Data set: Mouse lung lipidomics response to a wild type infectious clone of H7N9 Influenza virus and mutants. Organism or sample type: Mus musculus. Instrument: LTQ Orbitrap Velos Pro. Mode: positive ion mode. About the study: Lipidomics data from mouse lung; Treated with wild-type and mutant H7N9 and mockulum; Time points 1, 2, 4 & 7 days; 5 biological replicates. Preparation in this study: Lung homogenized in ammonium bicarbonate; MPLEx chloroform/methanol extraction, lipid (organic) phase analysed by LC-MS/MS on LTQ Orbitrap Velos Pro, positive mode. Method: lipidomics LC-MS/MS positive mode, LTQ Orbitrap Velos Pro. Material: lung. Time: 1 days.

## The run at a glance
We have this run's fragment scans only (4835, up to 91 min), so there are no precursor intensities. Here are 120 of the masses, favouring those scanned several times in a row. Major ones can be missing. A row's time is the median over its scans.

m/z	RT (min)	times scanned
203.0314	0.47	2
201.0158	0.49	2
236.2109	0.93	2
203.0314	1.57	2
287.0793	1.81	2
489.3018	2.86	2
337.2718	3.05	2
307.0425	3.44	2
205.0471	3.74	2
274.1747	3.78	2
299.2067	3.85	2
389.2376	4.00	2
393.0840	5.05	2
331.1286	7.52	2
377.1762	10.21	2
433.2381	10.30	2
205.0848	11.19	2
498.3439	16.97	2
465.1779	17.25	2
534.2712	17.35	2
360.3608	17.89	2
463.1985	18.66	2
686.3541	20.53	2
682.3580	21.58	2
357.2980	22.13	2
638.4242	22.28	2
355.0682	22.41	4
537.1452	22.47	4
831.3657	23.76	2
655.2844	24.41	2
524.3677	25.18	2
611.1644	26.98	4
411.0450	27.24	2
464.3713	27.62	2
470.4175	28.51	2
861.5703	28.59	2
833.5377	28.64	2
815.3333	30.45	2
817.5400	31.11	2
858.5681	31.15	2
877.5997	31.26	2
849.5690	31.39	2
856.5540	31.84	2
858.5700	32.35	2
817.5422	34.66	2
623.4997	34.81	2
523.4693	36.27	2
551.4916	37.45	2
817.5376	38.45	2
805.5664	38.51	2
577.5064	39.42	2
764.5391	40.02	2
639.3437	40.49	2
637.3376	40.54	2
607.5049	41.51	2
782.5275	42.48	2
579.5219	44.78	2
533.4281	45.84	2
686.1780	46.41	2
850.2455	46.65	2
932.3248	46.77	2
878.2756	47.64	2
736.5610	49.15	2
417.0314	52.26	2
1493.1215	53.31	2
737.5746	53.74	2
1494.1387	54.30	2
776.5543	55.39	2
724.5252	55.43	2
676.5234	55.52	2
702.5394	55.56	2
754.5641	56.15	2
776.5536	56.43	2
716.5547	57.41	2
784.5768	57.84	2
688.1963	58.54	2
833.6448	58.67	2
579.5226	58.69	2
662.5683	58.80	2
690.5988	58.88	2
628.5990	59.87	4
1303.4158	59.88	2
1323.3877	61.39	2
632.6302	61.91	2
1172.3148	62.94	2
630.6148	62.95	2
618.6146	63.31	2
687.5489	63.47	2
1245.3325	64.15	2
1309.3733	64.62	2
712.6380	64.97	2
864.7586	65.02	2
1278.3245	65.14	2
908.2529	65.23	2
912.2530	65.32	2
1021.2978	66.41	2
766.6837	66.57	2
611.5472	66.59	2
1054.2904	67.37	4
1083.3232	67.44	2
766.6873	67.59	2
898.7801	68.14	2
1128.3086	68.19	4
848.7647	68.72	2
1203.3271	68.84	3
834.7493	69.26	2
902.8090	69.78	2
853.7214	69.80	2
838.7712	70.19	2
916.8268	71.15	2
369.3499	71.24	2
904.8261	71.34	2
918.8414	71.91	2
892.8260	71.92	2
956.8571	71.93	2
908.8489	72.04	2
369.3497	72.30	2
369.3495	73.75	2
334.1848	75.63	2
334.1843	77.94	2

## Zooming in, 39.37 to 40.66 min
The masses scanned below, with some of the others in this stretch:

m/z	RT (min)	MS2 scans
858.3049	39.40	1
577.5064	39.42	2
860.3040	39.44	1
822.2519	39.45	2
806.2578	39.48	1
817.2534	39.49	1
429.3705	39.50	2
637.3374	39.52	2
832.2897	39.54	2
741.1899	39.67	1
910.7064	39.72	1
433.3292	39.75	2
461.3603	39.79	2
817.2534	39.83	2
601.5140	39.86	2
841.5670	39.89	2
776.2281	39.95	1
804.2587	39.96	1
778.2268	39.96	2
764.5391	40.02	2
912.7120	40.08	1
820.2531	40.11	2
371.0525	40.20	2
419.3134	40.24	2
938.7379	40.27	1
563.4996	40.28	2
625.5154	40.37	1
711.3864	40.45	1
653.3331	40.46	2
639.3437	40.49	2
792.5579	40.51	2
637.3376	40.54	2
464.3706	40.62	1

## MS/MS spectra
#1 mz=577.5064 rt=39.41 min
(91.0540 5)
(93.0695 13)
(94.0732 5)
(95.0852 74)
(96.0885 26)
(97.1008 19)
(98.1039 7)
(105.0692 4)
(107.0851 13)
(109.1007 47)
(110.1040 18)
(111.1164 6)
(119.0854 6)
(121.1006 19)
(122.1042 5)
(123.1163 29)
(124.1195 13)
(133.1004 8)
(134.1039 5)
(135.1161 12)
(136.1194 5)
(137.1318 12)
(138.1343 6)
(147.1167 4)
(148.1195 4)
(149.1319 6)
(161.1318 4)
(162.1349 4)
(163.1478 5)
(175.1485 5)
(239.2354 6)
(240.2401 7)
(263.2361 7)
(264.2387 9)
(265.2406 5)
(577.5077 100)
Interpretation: Tentative composition C37H67O4+.

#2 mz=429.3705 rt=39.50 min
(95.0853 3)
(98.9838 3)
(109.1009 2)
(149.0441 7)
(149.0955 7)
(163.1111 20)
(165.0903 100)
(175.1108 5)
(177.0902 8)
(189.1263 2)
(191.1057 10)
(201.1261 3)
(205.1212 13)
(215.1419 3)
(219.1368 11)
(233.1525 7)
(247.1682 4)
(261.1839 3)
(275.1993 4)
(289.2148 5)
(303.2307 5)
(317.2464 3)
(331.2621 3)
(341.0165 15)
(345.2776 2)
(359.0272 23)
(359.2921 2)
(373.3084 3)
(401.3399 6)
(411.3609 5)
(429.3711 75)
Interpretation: Composition C29H49O2+; not identified further.
Peak formulas, by exact mass: m/z 149.0955 C10H13O+ | m/z 163.1111 C11H15O+ | m/z 165.0903 C10H13O2+ | m/z 175.1108 C12H15O+ | m/z 177.0902 C11H13O2+ | m/z 191.1057 C12H15O2+ | m/z 205.1212 C13H17O2+ | m/z 219.1368 C14H19O2+ | m/z 233.1525 C15H21O2+ | m/z 289.2148 C19H29O2+ | m/z 303.2307 C20H31O2+ | m/z 401.3399 C27H45O2+ | m/z 411.3609 C29H47O+ | m/z 429.3711 precursor

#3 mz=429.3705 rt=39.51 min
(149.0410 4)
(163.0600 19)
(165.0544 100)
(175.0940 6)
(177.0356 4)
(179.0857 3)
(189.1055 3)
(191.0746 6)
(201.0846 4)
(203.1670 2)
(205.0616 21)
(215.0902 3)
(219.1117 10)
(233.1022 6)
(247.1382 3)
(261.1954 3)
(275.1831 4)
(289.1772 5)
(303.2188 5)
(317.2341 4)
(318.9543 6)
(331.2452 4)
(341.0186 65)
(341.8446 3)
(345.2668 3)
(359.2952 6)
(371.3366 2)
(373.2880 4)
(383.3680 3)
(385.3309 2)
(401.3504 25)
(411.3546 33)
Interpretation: Composition C29H49O2+; not identified further. This scan alone may not settle the call. Much of the strong signal is not assigned to this ion.

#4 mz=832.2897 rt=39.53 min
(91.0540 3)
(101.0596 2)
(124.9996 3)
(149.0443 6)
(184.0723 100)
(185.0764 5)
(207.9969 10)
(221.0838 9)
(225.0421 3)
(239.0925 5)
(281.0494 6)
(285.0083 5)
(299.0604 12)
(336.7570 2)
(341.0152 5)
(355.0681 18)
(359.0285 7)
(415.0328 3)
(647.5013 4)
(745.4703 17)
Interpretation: Reads as siloxane background ion.

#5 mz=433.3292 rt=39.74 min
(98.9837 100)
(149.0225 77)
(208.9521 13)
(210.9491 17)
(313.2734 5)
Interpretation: Tentative composition C27H45O4+. Much of the strong signal is not assigned to this ion.

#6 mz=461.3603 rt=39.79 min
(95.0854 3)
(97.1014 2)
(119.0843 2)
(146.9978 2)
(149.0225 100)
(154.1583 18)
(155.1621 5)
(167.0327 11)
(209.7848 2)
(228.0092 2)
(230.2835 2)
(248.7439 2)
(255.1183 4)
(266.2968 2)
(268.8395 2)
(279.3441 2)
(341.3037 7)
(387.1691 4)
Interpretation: Ion C29H49O4+, likely [M+H]+ of C29H48O4; structure open.
Candidates for C29H48O4 [M+H]+, with the chance of each: 1-O-decyl 2-O-undecyl benzene-1,2-dicarboxylate, CCCCCCCCCCCOC(=O)c1ccccc1C(=O)OCCCCCCCCCC 23% | 2-henicosoxycarbonylbenzoic acid, CCCCCCCCCCCCCCCCCCCCCOC(=O)c1ccccc1C(=O)O 11% | something else 66%
Peak formulas, by exact mass: m/z 149.0225 C8H5O3+ | m/z 167.0327 C8H7O4+ | m/z 341.3037 C21H41O3+

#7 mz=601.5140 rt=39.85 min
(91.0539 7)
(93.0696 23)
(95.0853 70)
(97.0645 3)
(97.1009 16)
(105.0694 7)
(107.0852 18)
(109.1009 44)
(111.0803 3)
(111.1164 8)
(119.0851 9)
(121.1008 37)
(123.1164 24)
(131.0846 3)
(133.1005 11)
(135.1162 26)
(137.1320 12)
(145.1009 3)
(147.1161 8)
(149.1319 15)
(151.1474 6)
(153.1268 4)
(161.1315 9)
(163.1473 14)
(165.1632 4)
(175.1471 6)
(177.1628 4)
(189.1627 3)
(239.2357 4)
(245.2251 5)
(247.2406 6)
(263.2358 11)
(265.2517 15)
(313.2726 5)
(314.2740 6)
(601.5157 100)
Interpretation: Ion C39H69O4+, likely [M+H-H2O]+ of C39H70O5; structure open.
Peak formulas, by exact mass: m/z 91.0539 C7H7+ | m/z 93.0696 C7H9+ | m/z 95.0853 C7H11+ | m/z 97.0645 C6H9O+ | m/z 97.1009 C7H13+ | m/z 105.0694 C8H9+ | m/z 107.0852 C8H11+ | m/z 109.1009 C8H13+ | m/z 111.0803 C7H11O+ | m/z 111.1164 C8H15+ | m/z 119.0851 C9H11+ | m/z 121.1008 C9H13+ | m/z 123.1164 C9H15+ | m/z 131.0846 C10H11+ | m/z 133.1005 C10H13+ | m/z 135.1162 C10H15+ | m/z 137.1320 C10H17+ | m/z 147.1161 C11H15+ | m/z 149.1319 C11H17+ | m/z 151.1474 C11H19+ | m/z 153.1268 C10H17O+ | m/z 161.1315 C12H17+ | m/z 163.1473 C12H19+ | m/z 165.1632 C12H21+ | m/z 175.1471 C13H19+ | m/z 177.1628 C13H21+ | m/z 189.1627 C14H21+ | m/z 239.2357 C16H31O+ | m/z 245.2251 C18H29+ | m/z 247.2406 C18H31+ | m/z 263.2358 C18H31O+ | m/z 265.2517 C18H33O+ | m/z 313.2726 C19H37O3+ | m/z 601.5157 precursor

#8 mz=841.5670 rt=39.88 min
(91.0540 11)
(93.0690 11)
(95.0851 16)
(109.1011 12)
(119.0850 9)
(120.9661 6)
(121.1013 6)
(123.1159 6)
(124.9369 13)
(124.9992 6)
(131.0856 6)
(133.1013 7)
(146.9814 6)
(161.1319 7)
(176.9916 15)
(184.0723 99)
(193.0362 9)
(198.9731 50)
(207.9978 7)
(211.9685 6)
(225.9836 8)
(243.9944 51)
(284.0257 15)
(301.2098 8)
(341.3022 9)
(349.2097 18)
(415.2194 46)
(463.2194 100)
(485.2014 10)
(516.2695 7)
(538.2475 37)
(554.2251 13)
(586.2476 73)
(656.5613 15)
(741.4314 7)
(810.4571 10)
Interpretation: By mass alone: 161.1319 C12H17+, 131.0856 C10H11+, 123.1159 C9H15+, 121.1013 C9H13+, 119.0850 C9H11+, 109.1011 C8H13+, 95.0851 C7H11+, 93.0690 C7H9+, 91.0540 C7H7+.

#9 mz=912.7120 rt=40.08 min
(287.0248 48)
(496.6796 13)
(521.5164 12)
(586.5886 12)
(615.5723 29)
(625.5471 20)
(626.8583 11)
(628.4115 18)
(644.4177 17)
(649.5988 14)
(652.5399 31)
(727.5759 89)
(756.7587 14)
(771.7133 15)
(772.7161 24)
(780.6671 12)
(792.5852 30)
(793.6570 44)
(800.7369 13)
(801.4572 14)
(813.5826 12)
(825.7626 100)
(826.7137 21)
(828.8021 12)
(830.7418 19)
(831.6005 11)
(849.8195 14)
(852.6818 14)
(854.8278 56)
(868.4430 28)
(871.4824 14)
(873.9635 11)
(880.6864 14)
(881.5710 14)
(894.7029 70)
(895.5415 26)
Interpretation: Precursor loses H2O to 894.7029, CH4O to 880.6864, C3H2O3 to 826.7137.

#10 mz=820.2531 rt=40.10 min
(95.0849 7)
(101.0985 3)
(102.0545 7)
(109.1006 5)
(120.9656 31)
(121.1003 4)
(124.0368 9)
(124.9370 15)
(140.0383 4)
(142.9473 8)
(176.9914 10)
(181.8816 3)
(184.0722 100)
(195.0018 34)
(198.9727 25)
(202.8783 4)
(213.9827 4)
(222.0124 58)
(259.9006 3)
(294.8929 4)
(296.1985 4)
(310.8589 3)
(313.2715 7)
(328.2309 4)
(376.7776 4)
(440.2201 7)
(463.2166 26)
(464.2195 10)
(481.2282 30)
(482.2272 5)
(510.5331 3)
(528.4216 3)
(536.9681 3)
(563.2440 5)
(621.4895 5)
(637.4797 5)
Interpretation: By mass alone: 102.0545 C4H8NO2+, 95.0849 C7H11+.

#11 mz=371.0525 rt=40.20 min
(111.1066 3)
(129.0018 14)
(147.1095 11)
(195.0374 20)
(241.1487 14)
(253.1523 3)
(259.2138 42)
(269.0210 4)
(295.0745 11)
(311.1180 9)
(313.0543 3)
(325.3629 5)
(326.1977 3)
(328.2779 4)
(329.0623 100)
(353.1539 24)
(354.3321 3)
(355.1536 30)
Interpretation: Reads as metal adduct ion. This scan alone may not settle the call.

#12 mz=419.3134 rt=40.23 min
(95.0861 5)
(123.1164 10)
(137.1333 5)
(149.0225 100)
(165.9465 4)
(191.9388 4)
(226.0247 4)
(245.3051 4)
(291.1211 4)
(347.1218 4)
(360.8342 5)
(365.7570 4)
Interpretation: Composition C26H43O4+; not identified further. Class: Benzene and substituted derivatives. This scan alone may not settle the call.
Candidates for C26H42O4 [M+H]+, with the chance of each: Diisononyl phthalate, CC(C)CCCCCCOC(=O)c1ccccc1C(=O)OCCCCCCC(C)C 20% | Octyl decyl phthalate, CCCCCCCCCCOC(=O)c1ccccc1C(=O)OCCCCCCCC 4% | 2-O-(5-methylhexyl) 1-O-undecyl benzene-1,2-dicarboxylate, CCCCCCCCCCCOC(=O)c1ccccc1C(=O)OCCCCC(C)C 3% | 1-O-dodecyl 2-O-(4-methylpentyl) benzene-1,2-dicarboxylate, CCCCCCCCCCCCOC(=O)c1ccccc1C(=O)OCCCC(C)C 3% | 2-O-butan-2-yl 1-O-tetradecyl benzene-1,2-dicarboxylate, CCCCCCCCCCCCCCOC(=O)c1ccccc1C(=O)OC(C)CC 3% | something else 67%
Peak formulas, by exact mass: m/z 123.1164 C9H15+ | m/z 149.0225 C8H5O3+

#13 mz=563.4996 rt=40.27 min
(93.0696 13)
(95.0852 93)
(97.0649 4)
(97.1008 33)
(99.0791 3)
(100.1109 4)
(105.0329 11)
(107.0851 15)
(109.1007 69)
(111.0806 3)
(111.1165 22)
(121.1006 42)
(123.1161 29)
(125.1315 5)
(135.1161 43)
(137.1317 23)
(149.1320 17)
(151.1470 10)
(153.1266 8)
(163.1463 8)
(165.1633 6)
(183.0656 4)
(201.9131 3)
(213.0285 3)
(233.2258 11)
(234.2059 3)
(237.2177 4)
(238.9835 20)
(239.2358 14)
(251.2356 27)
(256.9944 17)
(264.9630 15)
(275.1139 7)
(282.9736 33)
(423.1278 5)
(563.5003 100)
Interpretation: Tentative composition C36H67O4+.
Peak formulas, by exact mass: m/z 93.0696 C7H9+ | m/z 95.0852 C7H11+ | m/z 97.0649 C6H9O+ | m/z 97.1008 C7H13+ | m/z 105.0329 C7H5O+ | m/z 107.0851 C8H11+ | m/z 109.1007 C8H13+ | m/z 111.1165 C8H15+ | m/z 121.1006 C9H13+ | m/z 123.1161 C9H15+ | m/z 125.1315 C9H17+ | m/z 135.1161 C10H15+ | m/z 137.1317 C10H17+ | m/z 149.1320 C11H17+ | m/z 151.1470 C11H19+ | m/z 153.1266 C10H17O+ | m/z 165.1633 C12H21+ | m/z 233.2258 C17H29+ | m/z 239.2358 C16H31O+ | m/z 251.2356 C17H31O+ | m/z 563.5003 precursor

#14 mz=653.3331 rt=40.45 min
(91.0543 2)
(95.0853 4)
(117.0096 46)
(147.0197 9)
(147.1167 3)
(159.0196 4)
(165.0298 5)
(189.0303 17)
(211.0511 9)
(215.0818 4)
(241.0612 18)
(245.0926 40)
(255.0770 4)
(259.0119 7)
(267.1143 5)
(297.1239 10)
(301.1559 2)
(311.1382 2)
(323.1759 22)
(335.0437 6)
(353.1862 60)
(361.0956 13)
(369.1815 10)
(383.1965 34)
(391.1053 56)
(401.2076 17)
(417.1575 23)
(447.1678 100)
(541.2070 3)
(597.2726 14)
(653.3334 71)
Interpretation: Tentative composition C34H55O8P2+.
Peak formulas, by exact mass: m/z 147.0197 C5H8O3P+ | m/z 159.0196 C6H8O3P+ | m/z 165.0298 C5H10O4P+ | m/z 189.0303 C7H10O4P+ | m/z 211.0511 C10H12O3P+ | m/z 241.0612 C11H14O4P+ | m/z 245.0926 C11H18O4P+ | m/z 255.0770 C12H16O4P+ | m/z 259.0119 C6H13O7P2+ | m/z 267.1143 C14H20O3P+ | m/z 297.1239 C15H22O4P+ | m/z 323.1759 C18H28O3P+ | m/z 335.0437 C12H17O7P2+ | m/z 353.1862 C19H30O4P+ | m/z 361.0956 C15H23O6P2+ | m/z 369.1815 C19H30O5P+ | m/z 383.1965 C20H32O5P+ | m/z 391.1053 C16H25O7P2+ | m/z 417.1575 C19H31O6P2+ | m/z 447.1678 C20H33O7P2+ | m/z 597.2726 C30H47O8P2+ | m/z 653.3334 precursor

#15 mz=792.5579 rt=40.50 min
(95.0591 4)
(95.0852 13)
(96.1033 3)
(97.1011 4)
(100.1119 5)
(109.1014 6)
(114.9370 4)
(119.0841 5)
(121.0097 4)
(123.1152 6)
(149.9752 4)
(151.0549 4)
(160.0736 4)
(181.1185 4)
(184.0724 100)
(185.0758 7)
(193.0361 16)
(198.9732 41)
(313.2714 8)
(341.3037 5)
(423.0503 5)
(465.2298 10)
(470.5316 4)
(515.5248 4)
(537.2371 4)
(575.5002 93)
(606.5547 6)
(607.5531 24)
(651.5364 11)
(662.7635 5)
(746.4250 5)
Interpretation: By mass alone: 109.1014 C8H13+, 100.1119 C6H14N+, 95.0852 C7H11+.

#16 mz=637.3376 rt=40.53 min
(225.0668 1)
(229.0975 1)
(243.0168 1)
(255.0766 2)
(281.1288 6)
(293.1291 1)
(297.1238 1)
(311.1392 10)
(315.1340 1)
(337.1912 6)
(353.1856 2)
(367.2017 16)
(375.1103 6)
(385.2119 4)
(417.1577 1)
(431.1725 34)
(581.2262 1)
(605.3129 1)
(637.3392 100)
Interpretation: Tentative formulas, best first: C34H55O7P2+, score 0.63. Top candidate: [M+H]+ of C34H54O7P2. If C34H55O7P2+: assigned ions: 431.1725 C20H33O6P2+, 375.1103 C16H25O6P2+, 367.2017 C20H32O4P+, 353.1856 C19H30O4P+, 337.1912 C19H30O3P+, 311.1392 C16H24O4P+, 297.1238 C15H22O4P+, 281.1288 C15H22O3P+, 255.0766 C12H16O4P+.

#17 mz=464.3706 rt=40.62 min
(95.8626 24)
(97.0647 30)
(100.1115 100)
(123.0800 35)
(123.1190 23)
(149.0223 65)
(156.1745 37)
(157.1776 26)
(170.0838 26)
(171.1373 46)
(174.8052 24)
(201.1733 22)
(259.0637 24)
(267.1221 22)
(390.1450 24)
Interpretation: Composition C28H50NO4+; not identified further.
Peak formulas, by exact mass: m/z 97.0647 C6H9O+ | m/z 123.0800 C8H11O+ | m/z 149.0223 C8H5O3+ | m/z 156.1745 C10H22N+ | m/z 171.1373 C10H19O2+

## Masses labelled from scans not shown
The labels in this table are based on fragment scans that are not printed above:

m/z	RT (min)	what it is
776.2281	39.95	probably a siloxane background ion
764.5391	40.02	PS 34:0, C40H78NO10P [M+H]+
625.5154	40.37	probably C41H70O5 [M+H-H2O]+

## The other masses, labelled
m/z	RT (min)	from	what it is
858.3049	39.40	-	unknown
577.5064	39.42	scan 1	perhaps an isotope peak of C37H67O4+
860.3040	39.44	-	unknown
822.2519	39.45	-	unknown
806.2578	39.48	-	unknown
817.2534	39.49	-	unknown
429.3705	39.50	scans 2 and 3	C29H49O2+
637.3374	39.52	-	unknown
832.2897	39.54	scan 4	probably a siloxane background ion
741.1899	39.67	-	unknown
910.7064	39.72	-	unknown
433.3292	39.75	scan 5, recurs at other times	tentatively C27H45O4+ (the spectrum may be mixed) (perhaps background, or a peak's tail)
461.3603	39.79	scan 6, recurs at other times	probably C29H48O4 [M+H]+ (perhaps background, or a peak's tail)
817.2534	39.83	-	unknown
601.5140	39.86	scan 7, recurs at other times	probably C39H70O5 [M+H-H2O]+ (perhaps background, or a peak's tail)
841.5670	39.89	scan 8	unknown
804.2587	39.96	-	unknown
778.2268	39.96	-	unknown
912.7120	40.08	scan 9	unknown
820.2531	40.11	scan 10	unknown
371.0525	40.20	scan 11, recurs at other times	probably a metal adduct ion (perhaps background, or a peak's tail)
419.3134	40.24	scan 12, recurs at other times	probably C26H43O4+ (perhaps background, or a peak's tail)
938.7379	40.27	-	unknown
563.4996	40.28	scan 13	tentatively C36H67O4+
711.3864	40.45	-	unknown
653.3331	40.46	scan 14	tentatively C34H55O8P2+
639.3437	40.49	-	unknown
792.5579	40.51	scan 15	unknown
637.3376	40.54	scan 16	unknown
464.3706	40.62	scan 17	C28H50NO4+